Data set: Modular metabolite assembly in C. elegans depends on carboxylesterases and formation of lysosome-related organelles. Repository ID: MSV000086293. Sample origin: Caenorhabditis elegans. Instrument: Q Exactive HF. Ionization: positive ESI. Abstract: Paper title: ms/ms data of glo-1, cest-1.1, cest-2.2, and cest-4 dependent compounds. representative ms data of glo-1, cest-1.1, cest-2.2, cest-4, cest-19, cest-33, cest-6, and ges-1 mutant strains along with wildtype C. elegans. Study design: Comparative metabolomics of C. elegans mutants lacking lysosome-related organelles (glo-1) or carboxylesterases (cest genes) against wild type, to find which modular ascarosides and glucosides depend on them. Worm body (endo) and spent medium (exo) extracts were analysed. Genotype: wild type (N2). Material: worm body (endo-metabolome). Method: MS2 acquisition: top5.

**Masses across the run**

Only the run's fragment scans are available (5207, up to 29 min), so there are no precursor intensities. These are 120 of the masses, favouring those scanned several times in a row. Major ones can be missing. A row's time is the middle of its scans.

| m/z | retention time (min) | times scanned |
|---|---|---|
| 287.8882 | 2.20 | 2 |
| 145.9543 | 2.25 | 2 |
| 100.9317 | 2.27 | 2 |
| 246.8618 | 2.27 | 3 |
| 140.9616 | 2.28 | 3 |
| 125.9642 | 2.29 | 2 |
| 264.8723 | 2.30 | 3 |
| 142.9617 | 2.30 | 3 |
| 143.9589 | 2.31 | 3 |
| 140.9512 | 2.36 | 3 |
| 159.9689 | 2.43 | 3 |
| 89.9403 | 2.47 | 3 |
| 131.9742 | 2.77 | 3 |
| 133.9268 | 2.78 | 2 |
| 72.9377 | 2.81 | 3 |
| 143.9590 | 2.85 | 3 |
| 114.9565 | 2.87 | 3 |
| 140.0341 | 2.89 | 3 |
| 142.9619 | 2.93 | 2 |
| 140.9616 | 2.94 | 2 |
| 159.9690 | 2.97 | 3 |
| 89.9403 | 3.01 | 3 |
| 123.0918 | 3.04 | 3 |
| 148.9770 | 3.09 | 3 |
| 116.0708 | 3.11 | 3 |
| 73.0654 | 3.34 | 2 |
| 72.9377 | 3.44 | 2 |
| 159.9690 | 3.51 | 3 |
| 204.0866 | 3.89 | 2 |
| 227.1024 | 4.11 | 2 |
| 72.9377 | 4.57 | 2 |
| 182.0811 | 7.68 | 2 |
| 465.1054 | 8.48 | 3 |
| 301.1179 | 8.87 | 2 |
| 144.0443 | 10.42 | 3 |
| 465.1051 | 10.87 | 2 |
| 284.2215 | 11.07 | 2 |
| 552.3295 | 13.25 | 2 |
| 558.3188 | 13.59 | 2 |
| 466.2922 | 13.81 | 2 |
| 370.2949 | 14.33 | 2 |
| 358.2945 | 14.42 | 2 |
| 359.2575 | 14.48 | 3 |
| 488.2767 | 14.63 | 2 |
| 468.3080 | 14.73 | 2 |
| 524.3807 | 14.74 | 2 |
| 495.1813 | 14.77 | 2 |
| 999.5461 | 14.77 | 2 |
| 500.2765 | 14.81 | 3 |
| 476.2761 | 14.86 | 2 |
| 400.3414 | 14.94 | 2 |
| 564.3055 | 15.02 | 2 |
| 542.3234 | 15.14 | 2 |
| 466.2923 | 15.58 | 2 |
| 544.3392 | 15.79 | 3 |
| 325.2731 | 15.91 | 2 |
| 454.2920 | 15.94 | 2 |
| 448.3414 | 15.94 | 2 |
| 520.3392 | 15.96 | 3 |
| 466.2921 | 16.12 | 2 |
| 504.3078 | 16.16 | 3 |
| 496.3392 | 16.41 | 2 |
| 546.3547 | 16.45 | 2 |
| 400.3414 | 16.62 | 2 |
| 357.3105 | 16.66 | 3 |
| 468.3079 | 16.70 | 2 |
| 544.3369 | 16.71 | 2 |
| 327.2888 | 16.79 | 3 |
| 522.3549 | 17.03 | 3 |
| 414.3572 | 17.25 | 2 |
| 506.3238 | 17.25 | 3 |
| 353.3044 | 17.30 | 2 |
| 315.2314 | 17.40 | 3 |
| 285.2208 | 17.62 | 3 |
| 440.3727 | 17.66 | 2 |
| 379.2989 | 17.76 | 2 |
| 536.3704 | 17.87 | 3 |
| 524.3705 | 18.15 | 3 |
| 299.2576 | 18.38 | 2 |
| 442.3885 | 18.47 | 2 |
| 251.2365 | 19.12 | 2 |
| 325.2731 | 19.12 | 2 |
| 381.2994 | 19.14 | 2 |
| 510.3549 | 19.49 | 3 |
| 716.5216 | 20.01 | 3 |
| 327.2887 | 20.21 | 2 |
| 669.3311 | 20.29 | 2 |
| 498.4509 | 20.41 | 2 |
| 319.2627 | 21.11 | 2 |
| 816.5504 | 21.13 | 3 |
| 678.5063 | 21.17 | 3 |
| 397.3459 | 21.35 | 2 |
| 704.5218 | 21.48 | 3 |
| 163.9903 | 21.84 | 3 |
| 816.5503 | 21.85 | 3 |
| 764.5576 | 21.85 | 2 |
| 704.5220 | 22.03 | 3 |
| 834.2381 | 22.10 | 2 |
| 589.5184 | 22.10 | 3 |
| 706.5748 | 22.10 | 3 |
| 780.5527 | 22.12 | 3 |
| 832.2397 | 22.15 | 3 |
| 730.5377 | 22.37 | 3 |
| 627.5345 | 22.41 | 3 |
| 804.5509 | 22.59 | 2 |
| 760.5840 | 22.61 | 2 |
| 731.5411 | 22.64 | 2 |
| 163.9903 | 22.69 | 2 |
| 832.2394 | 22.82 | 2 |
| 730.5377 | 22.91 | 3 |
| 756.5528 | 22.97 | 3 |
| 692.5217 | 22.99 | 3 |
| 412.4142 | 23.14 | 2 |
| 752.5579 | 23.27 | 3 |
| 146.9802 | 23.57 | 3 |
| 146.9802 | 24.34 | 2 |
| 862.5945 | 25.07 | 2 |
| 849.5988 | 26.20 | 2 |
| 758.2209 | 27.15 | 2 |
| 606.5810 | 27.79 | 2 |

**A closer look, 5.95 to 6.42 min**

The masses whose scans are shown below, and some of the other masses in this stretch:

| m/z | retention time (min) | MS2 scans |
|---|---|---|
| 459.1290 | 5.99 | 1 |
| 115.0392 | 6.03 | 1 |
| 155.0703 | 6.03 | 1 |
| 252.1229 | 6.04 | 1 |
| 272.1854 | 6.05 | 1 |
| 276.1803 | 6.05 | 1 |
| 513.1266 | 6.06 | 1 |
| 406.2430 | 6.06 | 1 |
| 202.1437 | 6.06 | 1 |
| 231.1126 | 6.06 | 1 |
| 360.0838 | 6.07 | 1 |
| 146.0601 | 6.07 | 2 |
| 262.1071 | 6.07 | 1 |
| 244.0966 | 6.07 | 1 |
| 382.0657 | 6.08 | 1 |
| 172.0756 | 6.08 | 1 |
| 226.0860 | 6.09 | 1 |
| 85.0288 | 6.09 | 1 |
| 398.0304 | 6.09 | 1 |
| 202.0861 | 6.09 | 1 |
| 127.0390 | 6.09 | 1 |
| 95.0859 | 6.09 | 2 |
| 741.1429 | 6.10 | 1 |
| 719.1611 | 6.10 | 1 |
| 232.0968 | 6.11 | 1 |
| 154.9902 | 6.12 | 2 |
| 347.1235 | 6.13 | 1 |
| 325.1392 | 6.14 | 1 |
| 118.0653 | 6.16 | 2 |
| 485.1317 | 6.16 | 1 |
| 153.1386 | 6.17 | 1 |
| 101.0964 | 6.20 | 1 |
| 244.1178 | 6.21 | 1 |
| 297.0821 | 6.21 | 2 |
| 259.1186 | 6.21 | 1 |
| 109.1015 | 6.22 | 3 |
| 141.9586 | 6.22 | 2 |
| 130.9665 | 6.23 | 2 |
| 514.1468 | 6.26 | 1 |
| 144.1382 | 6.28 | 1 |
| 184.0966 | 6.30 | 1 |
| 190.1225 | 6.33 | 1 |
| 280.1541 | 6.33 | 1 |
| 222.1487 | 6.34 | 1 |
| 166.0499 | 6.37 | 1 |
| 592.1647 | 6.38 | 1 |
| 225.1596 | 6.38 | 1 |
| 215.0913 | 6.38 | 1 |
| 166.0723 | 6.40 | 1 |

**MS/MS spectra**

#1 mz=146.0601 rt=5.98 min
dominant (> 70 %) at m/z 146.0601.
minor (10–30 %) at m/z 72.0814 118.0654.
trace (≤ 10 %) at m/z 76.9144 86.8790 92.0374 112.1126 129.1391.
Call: Neutral losses: CO to 118.0654. Best ion formula, uncertain: C9H8NO+.

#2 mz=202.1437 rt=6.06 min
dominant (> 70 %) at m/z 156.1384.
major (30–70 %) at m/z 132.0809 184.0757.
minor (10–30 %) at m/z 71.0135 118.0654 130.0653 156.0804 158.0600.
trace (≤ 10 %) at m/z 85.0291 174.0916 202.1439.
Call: Neutral losses: CH2O2 to 156.1384. Low-mass fragments fit 156.1384 C9H18NO+, 71.0135 C3H3O2+.

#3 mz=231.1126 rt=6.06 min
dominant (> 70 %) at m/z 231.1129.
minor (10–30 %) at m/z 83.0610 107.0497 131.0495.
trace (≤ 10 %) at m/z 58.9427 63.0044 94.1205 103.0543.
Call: Likely formula C13H14N2O2 ([M+H]+, ion C13H15N2O2+). Estimated probability 0.78.
Possible structures for C13H14N2O2 [M+H]+ (probability): 2-(4-methylimidazol-1-yl)-3-phenylpropanoic acid, Cc1cn(C(Cc2ccccc2)C(=O)O)cn1 0.41; 2-(5-methylimidazol-1-yl)-3-phenylpropanoic acid, Cc1cncn1C(Cc1ccccc1)C(=O)O 0.11; 2-(2-methylimidazol-1-yl)-3-phenylpropanoic acid, Cc1nccn1C(Cc1ccccc1)C(=O)O 0.07; not listed 0.41

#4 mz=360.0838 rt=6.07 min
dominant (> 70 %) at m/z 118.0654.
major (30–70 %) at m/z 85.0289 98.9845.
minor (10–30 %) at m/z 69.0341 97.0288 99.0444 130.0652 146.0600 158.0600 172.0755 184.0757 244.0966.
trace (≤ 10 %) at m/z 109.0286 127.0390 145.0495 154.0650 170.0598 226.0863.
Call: Tentatively iglu#2, O=P(O)(O)OC1C(O)C(CO)OC(n2ccc3ccccc32)C1O or a related isomer (C14H18NO8P, [M+H]+). Estimated probability 0.52.
Possible structures for C14H18NO8P [M+H]+ (probability): iglu#2, O=P(O)(O)OC1C(O)C(CO)OC(n2ccc3ccccc32)C1O 0.29; O=P(O)(O)OCC1OC(n2ccc3ccccc32)C(O)C(O)C1O (in silico) 0.03; not listed 0.68

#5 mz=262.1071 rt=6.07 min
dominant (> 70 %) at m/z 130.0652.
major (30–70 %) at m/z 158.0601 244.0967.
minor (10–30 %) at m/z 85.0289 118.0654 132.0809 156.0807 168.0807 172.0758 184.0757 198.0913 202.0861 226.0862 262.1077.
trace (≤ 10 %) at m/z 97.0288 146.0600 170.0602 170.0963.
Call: Composition C14H16NO4+; not identified further. Estimated probability 1.00.

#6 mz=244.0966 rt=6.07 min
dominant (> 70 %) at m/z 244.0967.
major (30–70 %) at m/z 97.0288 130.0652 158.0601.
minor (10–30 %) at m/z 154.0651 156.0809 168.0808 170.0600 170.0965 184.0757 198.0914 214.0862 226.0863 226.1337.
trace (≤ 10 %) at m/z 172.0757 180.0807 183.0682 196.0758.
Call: Formula only (level 4): ion C14H14NO3+; adduct uncertain.

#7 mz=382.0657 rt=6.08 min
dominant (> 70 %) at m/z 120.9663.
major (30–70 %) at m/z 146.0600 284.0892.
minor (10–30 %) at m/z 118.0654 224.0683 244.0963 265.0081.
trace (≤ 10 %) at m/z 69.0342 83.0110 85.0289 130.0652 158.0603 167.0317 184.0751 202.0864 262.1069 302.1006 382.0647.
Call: Appears at about the same time as scan 4, and the two masses fit one molecule, C14H18NO8P, as [M+H]+ there and [M+Na]+ here. So this ion is probably C14H18NNaO8P+.

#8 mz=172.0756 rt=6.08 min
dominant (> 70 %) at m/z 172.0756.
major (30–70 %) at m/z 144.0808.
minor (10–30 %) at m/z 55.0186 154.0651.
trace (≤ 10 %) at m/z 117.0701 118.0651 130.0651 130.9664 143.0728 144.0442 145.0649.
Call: Composition C11H10NO+; not identified further. Estimated probability 1.00.

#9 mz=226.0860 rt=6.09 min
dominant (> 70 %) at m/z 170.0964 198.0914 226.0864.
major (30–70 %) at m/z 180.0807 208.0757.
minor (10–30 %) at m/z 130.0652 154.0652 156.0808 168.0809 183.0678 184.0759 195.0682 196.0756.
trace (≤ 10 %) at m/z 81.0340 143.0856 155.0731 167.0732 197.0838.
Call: Composition C14H12NO2+; not identified further. Estimated probability 1.00. Likely class: Indoles and derivatives.

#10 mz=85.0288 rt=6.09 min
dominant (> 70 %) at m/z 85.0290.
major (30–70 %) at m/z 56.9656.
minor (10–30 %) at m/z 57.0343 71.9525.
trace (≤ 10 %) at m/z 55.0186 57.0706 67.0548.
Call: Neutral losses: CO to 57.0343.

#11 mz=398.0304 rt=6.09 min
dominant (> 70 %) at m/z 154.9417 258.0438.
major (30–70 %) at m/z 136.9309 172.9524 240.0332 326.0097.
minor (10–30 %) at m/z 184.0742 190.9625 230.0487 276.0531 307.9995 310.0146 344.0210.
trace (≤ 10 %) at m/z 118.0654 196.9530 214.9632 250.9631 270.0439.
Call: Low-mass fragments fit 118.0654 C8H8N+. Formula candidates: C16H14Cl2N3O5+, score 0.33.

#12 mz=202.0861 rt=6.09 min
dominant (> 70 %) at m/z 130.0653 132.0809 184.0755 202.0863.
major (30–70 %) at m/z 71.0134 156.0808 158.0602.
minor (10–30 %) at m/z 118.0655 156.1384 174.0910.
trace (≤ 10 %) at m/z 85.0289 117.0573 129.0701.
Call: C12H12NO2+ fits the precursor's mass; [M+H]+ of C12H11NO2. Structure not assigned.

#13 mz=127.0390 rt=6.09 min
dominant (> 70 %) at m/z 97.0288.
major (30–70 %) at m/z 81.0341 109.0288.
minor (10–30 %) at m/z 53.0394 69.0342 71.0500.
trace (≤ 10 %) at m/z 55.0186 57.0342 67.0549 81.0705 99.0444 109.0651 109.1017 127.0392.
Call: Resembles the [M+H]+ spectrum of Vanillin (COc1cc(C=O)ccc1O, m/z 153.0546); the precursor differs by -C2H2. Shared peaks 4, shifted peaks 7. So [M+H]+ of C6H6O3. The scaffold is a hypothesis.

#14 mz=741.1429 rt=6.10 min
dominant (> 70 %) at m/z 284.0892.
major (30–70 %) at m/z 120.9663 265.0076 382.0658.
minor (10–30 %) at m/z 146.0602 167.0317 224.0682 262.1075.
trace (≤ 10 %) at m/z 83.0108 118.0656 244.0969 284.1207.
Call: Comes out with scan 4, and the two masses fit one molecule, C14H18NO8P, as [M+H]+ there and [2M+Na]+ here. The ion is then C28H36N2NaO16P2+.

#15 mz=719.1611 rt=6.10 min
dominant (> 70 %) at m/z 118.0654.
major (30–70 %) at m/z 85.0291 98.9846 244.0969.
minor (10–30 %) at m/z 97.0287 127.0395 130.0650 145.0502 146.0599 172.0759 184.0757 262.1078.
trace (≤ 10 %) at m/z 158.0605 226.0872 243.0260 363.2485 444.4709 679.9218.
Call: Appears at about the same time as scan 4, and the two masses fit one molecule, C14H18NO8P, as [M+H]+ there and [2M+H]+ here. Tentatively iglu#2, O=P(O)(O)OC1C(O)C(CO)OC(n2ccc3ccccc32)C1O or a related isomer (C14H18NO8P, [2M+H]+). Another ion of the same compound would help confirm this. Estimated probability 0.51.

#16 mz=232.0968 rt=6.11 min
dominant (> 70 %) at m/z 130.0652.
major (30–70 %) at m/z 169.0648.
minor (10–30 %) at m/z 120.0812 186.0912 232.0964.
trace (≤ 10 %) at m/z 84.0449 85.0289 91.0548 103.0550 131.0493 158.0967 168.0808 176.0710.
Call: Composition C13H14NO3+; not identified further. Estimated probability 0.99.
Possible structures for C13H13NO3 [M+H]+ (probability): 2-(but-3-ynoylamino)-3-phenylpropanoic acid, C#CCC(=O)NC(Cc1ccccc1)C(=O)O 0.11; not listed 0.89

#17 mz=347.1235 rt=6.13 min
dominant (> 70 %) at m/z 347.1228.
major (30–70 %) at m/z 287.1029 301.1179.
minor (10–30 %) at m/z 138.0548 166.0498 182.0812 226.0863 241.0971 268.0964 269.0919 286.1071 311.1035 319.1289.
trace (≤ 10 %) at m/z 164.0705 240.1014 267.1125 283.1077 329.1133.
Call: Neutral losses: CO to 319.1289, 2 H2O to 311.1035, C2H4O2 to 287.1029, CH2O2 + H2O to 283.1077.

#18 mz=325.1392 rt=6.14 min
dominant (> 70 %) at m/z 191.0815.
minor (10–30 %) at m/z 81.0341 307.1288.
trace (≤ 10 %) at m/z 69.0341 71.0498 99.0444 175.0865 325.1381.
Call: [M+H]+ of C15H20N2O6; best candidate, uncertain: Quinoxalinedione + 2Methyl +, Cc1cc2[nH]c(=O)c(=O)n(CC(O)C(O)C(O)CO)c2cc1C. Estimated probability 0.51. Likely class: Diazanaphthalenes.
Possible structures for C15H20N2O6 [M+H]+ (probability): Quinoxalinedione + 2Methyl +, Cc1cc2[nH]c(=O)c(=O)n(CC(O)C(O)C(O)CO)c2cc1C 0.51; not listed 0.49

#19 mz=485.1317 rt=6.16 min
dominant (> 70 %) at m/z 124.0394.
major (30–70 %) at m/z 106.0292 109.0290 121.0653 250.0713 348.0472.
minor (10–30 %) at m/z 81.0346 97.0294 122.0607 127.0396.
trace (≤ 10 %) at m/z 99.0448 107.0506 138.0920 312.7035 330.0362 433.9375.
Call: Likely formula C20H25N2O10P ([M+H]+, ion C20H26N2O10P+). Estimated probability 0.97.
Possible structures for C20H25N2O10P [M+H]+ (probability): NCCc1ccc(OC2OC(CO)C(O)C(OP(=O)(O)O)C2OC(=O)c2cccnc2)cc1 0.23; NCCc1ccc(OC2OC(COC(=O)c3cccnc3)C(O)C(OP(=O)(O)O)C2O)cc1 (in silico) 0.09; not listed 0.68

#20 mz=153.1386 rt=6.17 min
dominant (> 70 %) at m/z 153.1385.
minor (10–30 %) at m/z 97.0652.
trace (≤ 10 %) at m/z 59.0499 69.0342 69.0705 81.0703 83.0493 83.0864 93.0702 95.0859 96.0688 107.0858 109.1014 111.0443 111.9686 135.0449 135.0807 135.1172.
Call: Low-mass fragments fit 109.1014 C8H13+, 107.0858 C8H11+, 95.0859 C7H11+, 93.0702 C7H9+, 69.0705 C5H9+.

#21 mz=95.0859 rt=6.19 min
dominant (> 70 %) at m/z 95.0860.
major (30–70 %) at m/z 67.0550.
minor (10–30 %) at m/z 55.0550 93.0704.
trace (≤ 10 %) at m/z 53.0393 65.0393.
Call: Composition C7H11+; not identified further. Estimated probability 1.00.
Possible structures for C7H12O [M+H-H2O]+ (probability): 2E,4Z-Heptadien-1-ol, CCC=CC=CCO 0.13; not listed 0.87

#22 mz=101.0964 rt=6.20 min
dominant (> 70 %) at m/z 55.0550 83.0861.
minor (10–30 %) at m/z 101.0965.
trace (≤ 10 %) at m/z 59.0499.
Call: Neutral losses: H2O to 83.0861, C2H6O to 55.0550. Likely formula C6H12O ([M+H]+, ion C6H13O+). Estimated probability 0.74.

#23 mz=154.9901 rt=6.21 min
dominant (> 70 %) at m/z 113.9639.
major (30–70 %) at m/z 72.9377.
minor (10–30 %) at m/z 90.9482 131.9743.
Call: Reads as inorganic or metal-containing ion. Estimated probability 0.80.

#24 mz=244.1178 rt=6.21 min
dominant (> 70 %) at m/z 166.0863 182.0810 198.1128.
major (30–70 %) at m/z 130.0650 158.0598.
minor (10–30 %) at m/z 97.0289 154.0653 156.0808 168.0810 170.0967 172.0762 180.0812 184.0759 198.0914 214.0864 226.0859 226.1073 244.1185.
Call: Composition C11H18NO5+; not identified further. Estimated probability 0.97.

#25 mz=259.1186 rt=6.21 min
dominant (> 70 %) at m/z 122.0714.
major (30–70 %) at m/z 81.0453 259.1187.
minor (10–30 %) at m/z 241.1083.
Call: Likely formula C13H14N4O2 ([M+H]+, ion C13H15N4O2+). Estimated probability 0.76.
Possible structures for C13H14N4O2 [M+H]+ (probability): Cc1ncc(CNc2ccc(C(=O)O)cc2)c(N)n1 (in silico) 0.15; not listed 0.85

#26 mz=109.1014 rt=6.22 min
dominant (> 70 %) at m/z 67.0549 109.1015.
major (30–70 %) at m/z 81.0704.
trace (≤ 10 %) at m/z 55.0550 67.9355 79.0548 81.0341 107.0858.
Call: Composition C8H13+; not identified further. Estimated probability 1.00.

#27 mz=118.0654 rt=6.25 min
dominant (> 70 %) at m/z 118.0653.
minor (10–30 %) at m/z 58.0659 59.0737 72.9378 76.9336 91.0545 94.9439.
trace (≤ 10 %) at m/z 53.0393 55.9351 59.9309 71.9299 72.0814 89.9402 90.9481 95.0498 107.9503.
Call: Neutral losses: HCN to 91.0545. Composition C8H8N+; not identified further.

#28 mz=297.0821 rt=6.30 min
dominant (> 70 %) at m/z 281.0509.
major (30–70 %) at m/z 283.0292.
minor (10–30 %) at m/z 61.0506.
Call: C12H13F3N2O2, seen as [M+Na]+; assigned to Fluzinamide, CNC(=O)N1CC(Oc2cccc(C(F)(F)F)c2)C1. Estimated probability 0.90.
Possible structures for C12H13F3N2O2 [M+Na]+ (probability): Fluzinamide, CNC(=O)N1CC(Oc2cccc(C(F)(F)F)c2)C1 0.90; not listed 0.10

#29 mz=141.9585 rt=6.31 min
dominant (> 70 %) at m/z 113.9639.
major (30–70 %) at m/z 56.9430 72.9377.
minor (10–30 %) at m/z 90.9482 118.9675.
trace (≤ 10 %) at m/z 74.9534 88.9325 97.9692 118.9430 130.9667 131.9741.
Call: Reads as inorganic or metal-containing ion. Estimated probability 0.80.

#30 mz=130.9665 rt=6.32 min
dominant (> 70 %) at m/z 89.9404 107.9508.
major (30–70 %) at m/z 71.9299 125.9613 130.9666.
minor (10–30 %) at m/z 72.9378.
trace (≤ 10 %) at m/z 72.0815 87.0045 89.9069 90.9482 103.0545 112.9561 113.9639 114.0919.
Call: Reads as inorganic or metal-containing ion. Estimated probability 0.80.

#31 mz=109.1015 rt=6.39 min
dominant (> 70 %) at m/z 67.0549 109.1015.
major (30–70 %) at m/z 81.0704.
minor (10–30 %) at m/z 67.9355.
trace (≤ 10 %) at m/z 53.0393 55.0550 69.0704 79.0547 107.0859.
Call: Composition C8H13+; not identified further. Estimated probability 1.00.

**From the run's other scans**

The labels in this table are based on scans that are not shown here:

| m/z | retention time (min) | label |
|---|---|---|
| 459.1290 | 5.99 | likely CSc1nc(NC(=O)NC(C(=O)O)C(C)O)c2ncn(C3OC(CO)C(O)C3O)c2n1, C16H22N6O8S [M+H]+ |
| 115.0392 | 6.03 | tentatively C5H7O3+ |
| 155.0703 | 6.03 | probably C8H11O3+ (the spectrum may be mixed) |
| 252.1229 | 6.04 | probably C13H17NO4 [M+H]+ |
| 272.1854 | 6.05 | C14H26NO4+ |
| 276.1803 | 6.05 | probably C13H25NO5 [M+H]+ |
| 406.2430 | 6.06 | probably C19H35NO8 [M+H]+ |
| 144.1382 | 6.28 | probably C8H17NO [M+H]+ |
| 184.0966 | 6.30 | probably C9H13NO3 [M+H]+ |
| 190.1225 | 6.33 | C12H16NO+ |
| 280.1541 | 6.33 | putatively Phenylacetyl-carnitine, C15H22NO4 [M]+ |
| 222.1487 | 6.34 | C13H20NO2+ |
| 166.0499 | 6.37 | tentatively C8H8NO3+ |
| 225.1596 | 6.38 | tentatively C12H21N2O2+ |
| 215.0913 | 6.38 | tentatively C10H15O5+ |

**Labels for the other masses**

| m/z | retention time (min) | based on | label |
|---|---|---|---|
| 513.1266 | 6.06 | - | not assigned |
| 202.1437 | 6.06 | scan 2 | not assigned |
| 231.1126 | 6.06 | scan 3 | probably C13H14N2O2 [M+H]+ |
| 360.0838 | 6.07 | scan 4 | tentatively iglu#2 or an isomer, C14H18NO8P [M+H]+ |
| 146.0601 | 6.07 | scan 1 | tentatively C9H8NO+ |
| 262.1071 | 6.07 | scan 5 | C14H16NO4+ |
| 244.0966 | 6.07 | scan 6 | C14H14NO3+ |
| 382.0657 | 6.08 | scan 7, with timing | probably [M+Na]+ of the molecule that gives 360.0838 (tentatively iglu#2 or an isomer) |
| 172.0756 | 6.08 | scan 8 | C11H10NO+ |
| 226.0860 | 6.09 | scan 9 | C14H12NO2+ |
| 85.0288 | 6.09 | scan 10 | not assigned |
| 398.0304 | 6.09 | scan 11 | not assigned |
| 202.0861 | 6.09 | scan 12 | probably C12H11NO2 [M+H]+ |
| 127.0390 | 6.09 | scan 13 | probably C6H6O3 [M+H]+ |
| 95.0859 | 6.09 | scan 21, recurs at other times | C7H11+ (perhaps background, or a peak's tail) |
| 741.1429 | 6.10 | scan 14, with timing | probably [2M+Na]+ of the molecule that gives 360.0838 (tentatively iglu#2 or an isomer) |
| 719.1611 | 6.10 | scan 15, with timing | probably [2M+H]+ of the molecule that gives 360.0838 (tentatively iglu#2 or an isomer) |
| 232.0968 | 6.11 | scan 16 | C13H14NO3+ |
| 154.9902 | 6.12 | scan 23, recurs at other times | probably an inorganic or metal-containing ion (perhaps background, or a peak's tail) |
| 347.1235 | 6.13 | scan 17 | not assigned |
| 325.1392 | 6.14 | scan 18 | tentatively Quinoxalinedione + 2Methyl +, C15H20N2O6 [M+H]+ |
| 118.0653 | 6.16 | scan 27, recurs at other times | probably C8H8N+ (perhaps background, or a peak's tail) |
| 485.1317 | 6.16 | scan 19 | probably C20H25N2O10P [M+H]+ |
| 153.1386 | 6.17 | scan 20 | not assigned |
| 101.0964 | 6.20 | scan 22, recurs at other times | probably C6H12O [M+H]+ (perhaps background, or a peak's tail) |
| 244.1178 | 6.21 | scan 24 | C11H18NO5+ |
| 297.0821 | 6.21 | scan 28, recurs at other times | Fluzinamide, C12H13F3N2O2 [M+Na]+ (perhaps background, or a peak's tail) |
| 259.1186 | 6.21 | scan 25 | probably C13H14N4O2 [M+H]+ |
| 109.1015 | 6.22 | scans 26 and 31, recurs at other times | C8H13+ (perhaps background, or a peak's tail) |
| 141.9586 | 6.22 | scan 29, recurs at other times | probably an inorganic or metal-containing ion (perhaps background, or a peak's tail) |
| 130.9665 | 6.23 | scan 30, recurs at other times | probably an inorganic or metal-containing ion (perhaps background, or a peak's tail) |
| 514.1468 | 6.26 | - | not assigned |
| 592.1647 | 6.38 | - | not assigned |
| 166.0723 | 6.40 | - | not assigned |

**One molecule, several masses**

- At 6.07 min, 4 masses probably come from one molecule, tentatively iglu#2 or an isomer (C14H18NO8P): 360.0838 [M+H]+, 382.0657 [M+Na]+, 719.1611 [2M+H]+ and 741.1429 [2M+Na]+.